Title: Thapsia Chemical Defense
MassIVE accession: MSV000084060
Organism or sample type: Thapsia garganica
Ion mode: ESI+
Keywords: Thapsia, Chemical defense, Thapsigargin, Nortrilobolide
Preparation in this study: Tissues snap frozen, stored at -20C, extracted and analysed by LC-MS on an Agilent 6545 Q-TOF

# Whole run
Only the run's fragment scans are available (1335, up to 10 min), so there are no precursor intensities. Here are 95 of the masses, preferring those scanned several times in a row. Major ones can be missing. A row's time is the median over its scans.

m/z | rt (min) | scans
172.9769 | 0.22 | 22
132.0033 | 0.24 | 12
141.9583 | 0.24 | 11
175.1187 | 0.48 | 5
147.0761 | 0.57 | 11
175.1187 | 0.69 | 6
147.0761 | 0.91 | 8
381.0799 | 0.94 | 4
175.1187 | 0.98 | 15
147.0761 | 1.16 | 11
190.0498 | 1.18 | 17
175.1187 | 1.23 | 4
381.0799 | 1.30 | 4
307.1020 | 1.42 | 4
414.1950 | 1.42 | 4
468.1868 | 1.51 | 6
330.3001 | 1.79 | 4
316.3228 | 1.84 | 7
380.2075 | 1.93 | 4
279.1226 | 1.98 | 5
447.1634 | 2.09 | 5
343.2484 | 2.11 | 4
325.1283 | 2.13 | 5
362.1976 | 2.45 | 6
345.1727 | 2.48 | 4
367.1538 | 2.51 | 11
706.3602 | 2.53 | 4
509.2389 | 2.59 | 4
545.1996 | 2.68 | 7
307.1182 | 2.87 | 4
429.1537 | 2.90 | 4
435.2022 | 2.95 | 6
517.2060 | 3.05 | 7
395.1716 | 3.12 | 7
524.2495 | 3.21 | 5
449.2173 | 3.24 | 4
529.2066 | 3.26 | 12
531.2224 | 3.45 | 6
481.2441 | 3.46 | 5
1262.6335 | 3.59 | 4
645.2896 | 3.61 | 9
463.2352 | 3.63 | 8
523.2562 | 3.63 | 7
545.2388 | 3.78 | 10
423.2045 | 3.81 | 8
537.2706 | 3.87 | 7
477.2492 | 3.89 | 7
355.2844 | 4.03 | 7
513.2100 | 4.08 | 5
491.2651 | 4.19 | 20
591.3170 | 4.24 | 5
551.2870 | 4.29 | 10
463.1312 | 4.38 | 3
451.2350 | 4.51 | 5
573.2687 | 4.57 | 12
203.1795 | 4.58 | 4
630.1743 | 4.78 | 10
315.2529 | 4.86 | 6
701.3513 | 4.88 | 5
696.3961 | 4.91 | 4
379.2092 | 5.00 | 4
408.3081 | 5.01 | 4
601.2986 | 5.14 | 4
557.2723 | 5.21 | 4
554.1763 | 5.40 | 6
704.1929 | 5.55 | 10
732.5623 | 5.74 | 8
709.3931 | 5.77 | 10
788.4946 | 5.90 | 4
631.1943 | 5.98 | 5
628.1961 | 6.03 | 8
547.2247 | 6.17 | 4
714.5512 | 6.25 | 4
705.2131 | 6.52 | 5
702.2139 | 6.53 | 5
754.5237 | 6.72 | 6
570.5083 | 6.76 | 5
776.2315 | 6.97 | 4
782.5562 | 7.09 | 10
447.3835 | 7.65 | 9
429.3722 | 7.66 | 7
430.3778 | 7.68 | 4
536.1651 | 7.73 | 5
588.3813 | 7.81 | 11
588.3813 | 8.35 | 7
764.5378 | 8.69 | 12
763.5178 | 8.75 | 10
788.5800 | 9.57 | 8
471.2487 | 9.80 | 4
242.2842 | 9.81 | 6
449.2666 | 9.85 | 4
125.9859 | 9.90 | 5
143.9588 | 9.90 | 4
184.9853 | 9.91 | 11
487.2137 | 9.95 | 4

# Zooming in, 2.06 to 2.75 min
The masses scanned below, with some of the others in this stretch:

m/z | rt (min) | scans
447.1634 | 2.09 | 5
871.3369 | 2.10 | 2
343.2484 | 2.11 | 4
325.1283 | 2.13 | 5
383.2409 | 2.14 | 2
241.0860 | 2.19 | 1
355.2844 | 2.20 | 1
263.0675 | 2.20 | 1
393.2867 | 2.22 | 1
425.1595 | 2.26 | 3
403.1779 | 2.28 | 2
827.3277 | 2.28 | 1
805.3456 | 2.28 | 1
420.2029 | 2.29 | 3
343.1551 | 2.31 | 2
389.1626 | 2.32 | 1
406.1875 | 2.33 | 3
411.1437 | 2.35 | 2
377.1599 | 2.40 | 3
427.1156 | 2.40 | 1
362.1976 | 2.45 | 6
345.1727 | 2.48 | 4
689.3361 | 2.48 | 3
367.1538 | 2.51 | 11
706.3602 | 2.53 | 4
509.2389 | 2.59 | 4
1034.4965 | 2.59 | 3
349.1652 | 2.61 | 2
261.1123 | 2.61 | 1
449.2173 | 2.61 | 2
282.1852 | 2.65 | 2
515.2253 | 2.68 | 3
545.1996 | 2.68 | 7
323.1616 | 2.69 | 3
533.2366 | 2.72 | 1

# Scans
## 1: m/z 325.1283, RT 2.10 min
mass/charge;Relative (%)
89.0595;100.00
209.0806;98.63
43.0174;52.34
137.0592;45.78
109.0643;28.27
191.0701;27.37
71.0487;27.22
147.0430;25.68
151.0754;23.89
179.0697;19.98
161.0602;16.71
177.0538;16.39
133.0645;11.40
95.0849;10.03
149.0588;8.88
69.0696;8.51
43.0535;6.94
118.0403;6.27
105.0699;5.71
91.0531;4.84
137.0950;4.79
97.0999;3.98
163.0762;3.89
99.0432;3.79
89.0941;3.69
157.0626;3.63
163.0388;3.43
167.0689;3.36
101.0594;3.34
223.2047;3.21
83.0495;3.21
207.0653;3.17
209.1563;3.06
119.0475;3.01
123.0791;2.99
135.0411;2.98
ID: C16H21O7+; most likely C16H20O7 as [M+H]+. No structure assigned. Estimated probability 0.91.
Structure candidates for C16H20O7 [M+H]+, most likely first:
- COc1cc(C(O)C(C)OC(=O)C2(C)OC2C)cc2c1OCO2 (in silico), p=0.13
- something else, p=0.87

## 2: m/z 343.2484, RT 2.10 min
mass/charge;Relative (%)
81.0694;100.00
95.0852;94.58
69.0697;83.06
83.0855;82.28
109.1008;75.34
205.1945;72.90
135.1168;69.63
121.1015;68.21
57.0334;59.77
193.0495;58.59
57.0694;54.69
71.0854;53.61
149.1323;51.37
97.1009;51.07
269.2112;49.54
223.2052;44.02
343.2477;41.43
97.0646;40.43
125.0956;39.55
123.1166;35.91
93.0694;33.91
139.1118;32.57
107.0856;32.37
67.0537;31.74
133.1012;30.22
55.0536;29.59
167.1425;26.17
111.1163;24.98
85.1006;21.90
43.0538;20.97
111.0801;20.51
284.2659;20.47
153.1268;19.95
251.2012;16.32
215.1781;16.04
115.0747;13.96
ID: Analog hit: MG 16:1 | [M+H-H2O]+ | delta +31.9898 | +O2. That gives C19H35O5+. Suggests two more oxygens. The formula is firmer than the structure.

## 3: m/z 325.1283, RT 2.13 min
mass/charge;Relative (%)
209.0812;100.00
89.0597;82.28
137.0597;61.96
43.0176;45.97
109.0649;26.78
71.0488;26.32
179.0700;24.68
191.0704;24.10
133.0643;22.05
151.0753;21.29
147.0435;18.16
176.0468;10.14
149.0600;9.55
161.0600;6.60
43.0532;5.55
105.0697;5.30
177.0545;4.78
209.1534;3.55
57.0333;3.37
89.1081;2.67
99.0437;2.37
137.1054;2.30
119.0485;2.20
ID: C16H21O7+; most likely C16H20O7 as [M+H]+. No structure assigned. Estimated probability 0.93.
Structure candidates for C16H20O7 [M+H]+, most likely first:
- COc1cc(C(O)C(C)OC(=O)C2(C)OC2C)cc2c1OCO2 (in silico), p=0.13
- something else, p=0.87

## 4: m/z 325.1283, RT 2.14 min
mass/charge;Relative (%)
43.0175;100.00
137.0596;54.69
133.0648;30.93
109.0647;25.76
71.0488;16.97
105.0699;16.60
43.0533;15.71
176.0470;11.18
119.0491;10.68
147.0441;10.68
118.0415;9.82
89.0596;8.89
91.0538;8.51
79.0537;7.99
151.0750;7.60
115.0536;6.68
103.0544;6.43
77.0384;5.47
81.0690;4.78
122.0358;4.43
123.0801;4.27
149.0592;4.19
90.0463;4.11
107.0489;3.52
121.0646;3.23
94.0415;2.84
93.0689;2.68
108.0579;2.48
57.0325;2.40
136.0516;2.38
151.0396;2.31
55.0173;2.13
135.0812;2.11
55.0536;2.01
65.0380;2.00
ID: C16H21O7+; most likely C16H20O7 as [M+H]+. No structure assigned. Estimated probability 0.98.

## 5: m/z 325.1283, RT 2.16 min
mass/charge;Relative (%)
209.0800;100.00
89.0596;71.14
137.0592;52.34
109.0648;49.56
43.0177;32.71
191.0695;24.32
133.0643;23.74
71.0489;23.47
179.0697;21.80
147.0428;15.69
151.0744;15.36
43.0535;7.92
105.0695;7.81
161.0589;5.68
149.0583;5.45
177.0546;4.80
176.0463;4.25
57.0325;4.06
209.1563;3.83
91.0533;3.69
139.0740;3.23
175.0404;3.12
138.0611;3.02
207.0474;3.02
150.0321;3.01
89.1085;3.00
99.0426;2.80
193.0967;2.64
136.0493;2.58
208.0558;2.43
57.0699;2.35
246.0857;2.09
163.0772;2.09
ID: C16H21O7+; most likely C16H20O7 as [M+H]+. No structure assigned. Estimated probability 0.92.
Structure candidates for C16H20O7 [M+H]+, most likely first:
- COc1cc(C(O)C(C)OC(=O)C2(C)OC2C)cc2c1OCO2 (in silico), p=0.13
- something else, p=0.87

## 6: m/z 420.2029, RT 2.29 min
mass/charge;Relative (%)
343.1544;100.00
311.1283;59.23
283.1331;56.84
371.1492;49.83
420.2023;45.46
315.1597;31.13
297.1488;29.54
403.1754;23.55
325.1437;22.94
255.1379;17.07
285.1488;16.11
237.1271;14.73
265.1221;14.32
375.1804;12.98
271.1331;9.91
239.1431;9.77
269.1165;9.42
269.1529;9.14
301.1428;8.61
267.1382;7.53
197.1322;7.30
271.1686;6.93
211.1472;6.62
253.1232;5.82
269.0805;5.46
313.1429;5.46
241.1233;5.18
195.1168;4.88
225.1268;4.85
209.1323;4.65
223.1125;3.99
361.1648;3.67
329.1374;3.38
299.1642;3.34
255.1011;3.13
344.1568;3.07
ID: C22H30NO7+; most likely C22H26O7 as [M+NH4]+. No structure assigned. Estimated probability 0.96.
Structure candidates for C22H26O7 [M+NH4]+, most likely first:
- C=C1CC23CC1CCC2C12OC(=O)C(C)(C4OC4C1OC(C)=O)C2C3C(=O)OC, p=0.08
- C=CC1(C)CCC2C(C)(COC(C)=O)C3C=C4C=C(OC)OC(=O)C1C42OC3=O, p=0.07
- something else, p=0.85

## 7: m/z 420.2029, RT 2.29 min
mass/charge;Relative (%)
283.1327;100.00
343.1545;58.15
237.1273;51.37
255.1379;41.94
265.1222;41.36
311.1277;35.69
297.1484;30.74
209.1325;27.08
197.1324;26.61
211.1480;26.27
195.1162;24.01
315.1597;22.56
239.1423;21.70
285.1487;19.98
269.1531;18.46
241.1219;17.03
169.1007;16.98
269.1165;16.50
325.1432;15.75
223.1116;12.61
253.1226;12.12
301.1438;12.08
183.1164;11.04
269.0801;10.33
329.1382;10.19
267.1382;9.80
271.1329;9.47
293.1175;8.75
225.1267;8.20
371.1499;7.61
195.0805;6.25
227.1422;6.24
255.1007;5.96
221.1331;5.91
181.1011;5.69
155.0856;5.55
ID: C22H30NO7+; most likely C22H26O7 as [M+NH4]+. No structure assigned. Estimated probability 0.96.
Structure candidates for C22H26O7 [M+NH4]+, most likely first:
- C=C1CC23CC1CCC2C12OC(=O)C(C)(C4OC4C1OC(C)=O)C2C3C(=O)OC, p=0.08
- C=CC1(C)CCC2C(C)(COC(C)=O)C3C=C4C=C(OC)OC(=O)C1C42OC3=O, p=0.07
- something else, p=0.85

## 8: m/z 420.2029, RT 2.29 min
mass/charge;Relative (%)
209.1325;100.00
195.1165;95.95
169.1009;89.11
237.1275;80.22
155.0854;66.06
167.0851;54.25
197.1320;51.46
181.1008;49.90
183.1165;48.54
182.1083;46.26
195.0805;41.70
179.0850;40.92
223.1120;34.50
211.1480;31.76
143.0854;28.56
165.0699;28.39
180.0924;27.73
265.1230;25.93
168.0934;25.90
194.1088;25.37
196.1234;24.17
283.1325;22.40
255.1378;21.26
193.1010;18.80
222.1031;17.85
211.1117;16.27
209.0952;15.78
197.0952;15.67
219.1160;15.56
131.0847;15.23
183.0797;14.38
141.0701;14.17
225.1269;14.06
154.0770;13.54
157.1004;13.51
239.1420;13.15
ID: C22H30NO7+; most likely C22H26O7 as [M+NH4]+. No structure assigned. Estimated probability 0.93.
Structure candidates for C22H26O7 [M+NH4]+, most likely first:
- C=C1CC23CC1CCC2C12OC(=O)C(C)(C4OC4C1OC(C)=O)C2C3C(=O)OC, p=0.06
- C=C1CC23CC1(OC(C)=O)CCC2C12CCC(=O)C(C)(C(=O)O1)C2C3C(=O)OC, p=0.06
- something else, p=0.88

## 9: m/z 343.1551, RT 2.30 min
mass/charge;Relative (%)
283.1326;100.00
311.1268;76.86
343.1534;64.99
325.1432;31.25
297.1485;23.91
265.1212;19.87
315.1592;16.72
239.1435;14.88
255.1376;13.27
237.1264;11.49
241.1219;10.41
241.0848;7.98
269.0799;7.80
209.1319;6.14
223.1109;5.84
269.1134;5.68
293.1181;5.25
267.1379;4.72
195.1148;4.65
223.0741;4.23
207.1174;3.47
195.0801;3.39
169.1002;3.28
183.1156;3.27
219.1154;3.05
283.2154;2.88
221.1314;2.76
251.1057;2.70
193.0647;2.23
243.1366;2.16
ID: The ion is C20H23O5+. May be an in-source fragment. Estimated probability 1.00.

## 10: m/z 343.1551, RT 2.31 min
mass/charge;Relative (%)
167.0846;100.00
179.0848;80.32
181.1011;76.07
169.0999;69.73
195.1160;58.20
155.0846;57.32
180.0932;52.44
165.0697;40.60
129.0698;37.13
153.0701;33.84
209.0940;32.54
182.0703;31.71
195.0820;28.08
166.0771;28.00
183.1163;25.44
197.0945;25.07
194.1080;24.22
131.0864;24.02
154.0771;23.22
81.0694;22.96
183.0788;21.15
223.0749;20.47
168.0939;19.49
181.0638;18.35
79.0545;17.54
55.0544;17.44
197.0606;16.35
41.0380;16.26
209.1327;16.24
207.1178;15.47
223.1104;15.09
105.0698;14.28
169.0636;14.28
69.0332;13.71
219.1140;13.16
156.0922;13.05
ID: The ion is C20H23O5+. May be an in-source fragment. Estimated probability 0.93.

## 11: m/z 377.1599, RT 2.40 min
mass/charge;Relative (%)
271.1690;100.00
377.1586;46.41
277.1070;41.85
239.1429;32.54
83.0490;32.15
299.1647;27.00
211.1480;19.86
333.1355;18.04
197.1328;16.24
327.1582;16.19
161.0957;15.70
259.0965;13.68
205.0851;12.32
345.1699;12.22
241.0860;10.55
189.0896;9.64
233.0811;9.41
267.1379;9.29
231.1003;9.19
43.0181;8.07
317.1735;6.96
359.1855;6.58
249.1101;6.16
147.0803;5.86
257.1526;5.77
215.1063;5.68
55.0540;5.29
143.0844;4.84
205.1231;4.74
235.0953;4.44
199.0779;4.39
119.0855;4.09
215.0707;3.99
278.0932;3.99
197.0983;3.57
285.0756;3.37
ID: C20H25O7+; most likely C20H24O7 as [M+H]+. No structure assigned. Estimated probability 0.90.

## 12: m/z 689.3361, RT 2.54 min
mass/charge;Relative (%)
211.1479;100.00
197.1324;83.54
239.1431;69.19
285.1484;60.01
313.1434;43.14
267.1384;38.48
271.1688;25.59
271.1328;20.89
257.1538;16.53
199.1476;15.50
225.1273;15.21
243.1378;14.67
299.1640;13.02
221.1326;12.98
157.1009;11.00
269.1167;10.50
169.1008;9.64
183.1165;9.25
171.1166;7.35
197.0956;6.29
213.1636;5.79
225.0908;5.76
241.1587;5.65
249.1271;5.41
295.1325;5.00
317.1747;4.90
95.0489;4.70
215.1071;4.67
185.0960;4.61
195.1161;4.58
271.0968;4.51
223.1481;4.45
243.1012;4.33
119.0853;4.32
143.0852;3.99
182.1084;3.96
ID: Fragments with one fitting formula: 171.1166 C13H15+, 169.1008 C13H13+, 157.1009 C12H13+. Ranked ion formulas (unconfirmed): C33H53O15+ 0.68. The first would be C33H52O15 as [M+H]+. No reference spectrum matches.

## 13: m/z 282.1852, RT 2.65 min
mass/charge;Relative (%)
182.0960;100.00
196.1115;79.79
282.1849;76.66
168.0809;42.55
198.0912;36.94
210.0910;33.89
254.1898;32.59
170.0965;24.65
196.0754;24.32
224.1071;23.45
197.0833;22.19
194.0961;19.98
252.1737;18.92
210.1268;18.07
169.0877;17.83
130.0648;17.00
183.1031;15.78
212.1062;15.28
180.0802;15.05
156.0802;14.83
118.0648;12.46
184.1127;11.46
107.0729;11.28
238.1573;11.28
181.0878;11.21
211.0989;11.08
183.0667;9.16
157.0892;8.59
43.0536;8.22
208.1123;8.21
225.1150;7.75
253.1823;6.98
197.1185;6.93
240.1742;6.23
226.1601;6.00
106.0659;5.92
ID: C19H24NO+; most likely C19H23NO as [M+H]+. No structure assigned. Estimated probability 0.86.

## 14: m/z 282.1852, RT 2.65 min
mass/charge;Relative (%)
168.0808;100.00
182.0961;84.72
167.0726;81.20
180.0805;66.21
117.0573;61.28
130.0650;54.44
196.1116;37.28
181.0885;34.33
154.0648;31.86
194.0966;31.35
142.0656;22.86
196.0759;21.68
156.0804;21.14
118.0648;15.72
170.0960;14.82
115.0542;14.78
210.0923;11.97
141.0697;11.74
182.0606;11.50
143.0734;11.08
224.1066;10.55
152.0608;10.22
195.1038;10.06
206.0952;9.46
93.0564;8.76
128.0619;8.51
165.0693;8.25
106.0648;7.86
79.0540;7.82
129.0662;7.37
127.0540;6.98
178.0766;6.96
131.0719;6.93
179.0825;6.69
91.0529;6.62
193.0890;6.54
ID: The ion is C19H24NO+. Estimated probability 0.99.

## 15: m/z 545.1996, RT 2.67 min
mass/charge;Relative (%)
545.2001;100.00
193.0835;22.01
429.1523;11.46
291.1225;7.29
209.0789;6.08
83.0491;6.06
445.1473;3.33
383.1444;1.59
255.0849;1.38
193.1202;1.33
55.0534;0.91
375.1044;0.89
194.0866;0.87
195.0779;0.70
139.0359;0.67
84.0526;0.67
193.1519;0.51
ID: C26H34NaO11+; most likely C26H34O11 as [M+Na]+. No structure assigned. Estimated probability 0.96. Likely class: Benzodioxoles.
Structure candidates for C26H34O11 [M+Na]+, most likely first:
- CC=C(C)C(=O)OC(c1cc(OC)c2c(c1)OCO2)C(C)OC(=O)C(C)(O)C(C)OC(=O)C1(C)OC1C, p=0.43
- COc1cc(C(OC(=O)C(C)(O)C(C)OC(=O)C=C(C)C)C(C)OC(=O)C2(C)OC2C)cc2c1OCO2, p=0.06
- CC=C(C)C(=O)OC(C)C(C)(O)C(=O)OC(c1cc(OC)c2c(c1)OCO2)C(C)OC(=O)C1(C)OC1C, p=0.05
- something else, p=0.46

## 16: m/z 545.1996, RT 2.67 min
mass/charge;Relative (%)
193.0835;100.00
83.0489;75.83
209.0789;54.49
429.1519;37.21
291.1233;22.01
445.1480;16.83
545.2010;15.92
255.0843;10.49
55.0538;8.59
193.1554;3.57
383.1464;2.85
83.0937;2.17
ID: C26H34NaO11+; most likely C26H34O11 as [M+Na]+. No structure assigned. Estimated probability 0.97. Likely class: Benzodioxoles.
Structure candidates for C26H34O11 [M+Na]+, most likely first:
- CC=C(C)C(=O)OC(c1cc(OC)c2c(c1)OCO2)C(C)OC(=O)C(C)(O)C(C)OC(=O)C1(C)OC1C, p=0.43
- COc1cc(C(OC(=O)C(C)(O)C(C)OC(=O)C=C(C)C)C(C)OC(=O)C2(C)OC2C)cc2c1OCO2, p=0.06
- CC=C(C)C(=O)OC(C)C(C)(O)C(=O)OC(c1cc(OC)c2c(c1)OCO2)C(C)OC(=O)C1(C)OC1C, p=0.05
- something else, p=0.46

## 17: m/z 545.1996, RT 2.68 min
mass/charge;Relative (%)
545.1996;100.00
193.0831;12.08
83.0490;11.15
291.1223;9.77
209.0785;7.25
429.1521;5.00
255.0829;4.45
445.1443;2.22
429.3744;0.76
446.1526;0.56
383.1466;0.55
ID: C26H34NaO11+; most likely C26H34O11 as [M+Na]+. No structure assigned. Estimated probability 0.98. Likely class: Benzodioxoles.
Structure candidates for C26H34O11 [M+Na]+, most likely first:
- CC=C(C)C(=O)OC(c1cc(OC)c2c(c1)OCO2)C(C)OC(=O)C(C)(O)C(C)OC(=O)C1(C)OC1C, p=0.43
- COc1cc(C(OC(=O)C(C)(O)C(C)OC(=O)C=C(C)C)C(C)OC(=O)C2(C)OC2C)cc2c1OCO2, p=0.06
- CC=C(C)C(=O)OC(C)C(C)(O)C(=O)OC(c1cc(OC)c2c(c1)OCO2)C(C)OC(=O)C1(C)OC1C, p=0.05
- something else, p=0.46

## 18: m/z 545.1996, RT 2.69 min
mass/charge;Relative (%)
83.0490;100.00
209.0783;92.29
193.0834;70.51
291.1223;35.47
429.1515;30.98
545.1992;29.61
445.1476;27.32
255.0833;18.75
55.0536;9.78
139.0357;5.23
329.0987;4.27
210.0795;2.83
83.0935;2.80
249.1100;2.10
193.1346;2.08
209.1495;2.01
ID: C26H34NaO11+; most likely C26H34O11 as [M+Na]+. No structure assigned. Estimated probability 0.97. Likely class: Benzodioxoles.
Structure candidates for C26H34O11 [M+Na]+, most likely first:
- CC=C(C)C(=O)OC(c1cc(OC)c2c(c1)OCO2)C(C)OC(=O)C(C)(O)C(C)OC(=O)C1(C)OC1C, p=0.43
- COc1cc(C(OC(=O)C(C)(O)C(C)OC(=O)C=C(C)C)C(C)OC(=O)C2(C)OC2C)cc2c1OCO2, p=0.06
- CC=C(C)C(=O)OC(C)C(C)(O)C(=O)OC(c1cc(OC)c2c(c1)OCO2)C(C)OC(=O)C1(C)OC1C, p=0.05
- something else, p=0.46

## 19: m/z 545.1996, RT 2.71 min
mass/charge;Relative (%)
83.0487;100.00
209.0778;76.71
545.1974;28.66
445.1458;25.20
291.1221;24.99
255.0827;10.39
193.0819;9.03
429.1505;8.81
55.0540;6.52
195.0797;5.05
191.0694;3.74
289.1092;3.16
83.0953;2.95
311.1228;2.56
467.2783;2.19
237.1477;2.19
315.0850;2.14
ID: C26H34NaO11+; most likely C26H34O11 as [M+Na]+. No structure assigned. Estimated probability 0.95. Likely class: Benzodioxoles.
Structure candidates for C26H34O11 [M+Na]+, most likely first:
- CC=C(C)C(=O)OC(c1cc(OC)c2c(c1)OCO2)C(C)OC(=O)C(C)(O)C(C)OC(=O)C1(C)OC1C, p=0.43
- COc1cc(C(OC(=O)C(C)(O)C(C)OC(=O)C=C(C)C)C(C)OC(=O)C2(C)OC2C)cc2c1OCO2, p=0.06
- CC=C(C)C(=O)OC(C)C(C)(O)C(=O)OC(c1cc(OC)c2c(c1)OCO2)C(C)OC(=O)C1(C)OC1C, p=0.05
- something else, p=0.46

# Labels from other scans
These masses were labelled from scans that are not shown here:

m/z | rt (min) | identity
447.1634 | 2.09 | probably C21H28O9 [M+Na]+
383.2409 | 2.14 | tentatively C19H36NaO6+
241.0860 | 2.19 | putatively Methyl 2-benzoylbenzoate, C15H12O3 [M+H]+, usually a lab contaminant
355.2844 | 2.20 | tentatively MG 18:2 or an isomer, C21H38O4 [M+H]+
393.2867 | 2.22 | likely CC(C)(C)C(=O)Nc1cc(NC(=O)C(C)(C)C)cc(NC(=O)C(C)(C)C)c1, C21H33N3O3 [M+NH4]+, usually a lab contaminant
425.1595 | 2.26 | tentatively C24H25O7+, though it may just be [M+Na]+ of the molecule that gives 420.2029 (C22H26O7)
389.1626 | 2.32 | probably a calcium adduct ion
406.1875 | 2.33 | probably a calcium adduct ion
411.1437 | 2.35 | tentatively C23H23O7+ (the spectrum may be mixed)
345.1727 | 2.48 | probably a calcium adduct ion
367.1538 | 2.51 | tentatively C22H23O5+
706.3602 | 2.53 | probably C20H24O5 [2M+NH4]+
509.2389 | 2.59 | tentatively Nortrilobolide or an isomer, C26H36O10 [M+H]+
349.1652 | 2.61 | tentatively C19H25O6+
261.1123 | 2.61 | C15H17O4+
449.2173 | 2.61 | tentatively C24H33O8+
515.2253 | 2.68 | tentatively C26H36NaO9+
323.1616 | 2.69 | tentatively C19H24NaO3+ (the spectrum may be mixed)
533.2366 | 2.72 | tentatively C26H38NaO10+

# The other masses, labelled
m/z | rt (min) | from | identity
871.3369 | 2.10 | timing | probably [2M+Na]+ of the molecule that gives 447.1634 (C21H28O9)
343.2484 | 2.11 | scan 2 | C19H35O5+
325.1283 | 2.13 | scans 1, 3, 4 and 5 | probably C16H20O7 [M+H]+
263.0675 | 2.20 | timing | probably [M+Na]+ of the molecule that gives 241.0860 (putatively Methyl 2-benzoylbenzoate), usually a lab contaminant
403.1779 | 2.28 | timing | probably [M+H]+ of the molecule that gives 420.2029 (C22H26O7)
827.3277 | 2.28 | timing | probably [2M+Na]+ of the molecule that gives 420.2029 (C22H26O7)
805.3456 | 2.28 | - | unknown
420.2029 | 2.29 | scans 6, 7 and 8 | probably C22H26O7 [M+NH4]+
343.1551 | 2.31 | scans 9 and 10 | C20H23O5+
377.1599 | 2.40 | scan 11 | probably C20H24O7 [M+H]+
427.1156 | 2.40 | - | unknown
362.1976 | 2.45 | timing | probably [M+NH4]+ of the molecule that gives 706.3602 (C20H24O5)
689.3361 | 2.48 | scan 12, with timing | probably [2M+H]+ of the molecule that gives 706.3602 (C20H24O5)
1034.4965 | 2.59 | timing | probably [2M+NH4]+ of the molecule that gives 509.2389 (tentatively Nortrilobolide or an isomer)
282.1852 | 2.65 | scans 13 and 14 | probably C19H23NO [M+H]+
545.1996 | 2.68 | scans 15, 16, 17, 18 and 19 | probably C26H34O11 [M+Na]+

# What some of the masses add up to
- At 2.09 min, 2 masses probably come from one molecule, C21H28O9: 447.1634 [M+Na]+ and 871.3369 [2M+Na]+.
- At 2.19 min, 2 masses probably come from one molecule, putatively Methyl 2-benzoylbenzoate (C15H12O3), usually a lab contaminant: 241.0860 [M+H]+ and 263.0675 [M+Na]+.
- At 2.29 min, 3 masses probably come from one molecule, C22H26O7: 420.2029 [M+NH4]+, 403.1779 [M+H]+ and 827.3277 [2M+Na]+.
- At 2.53 min, 3 masses probably come from one molecule, C20H24O5: 706.3602 [2M+NH4]+, 362.1976 [M+NH4]+ and 689.3361 [2M+H]+.
- At 2.59 min, 2 masses probably come from one molecule, tentatively Nortrilobolide or an isomer (C26H36O10): 509.2389 [M+H]+ and 1034.4965 [2M+NH4]+.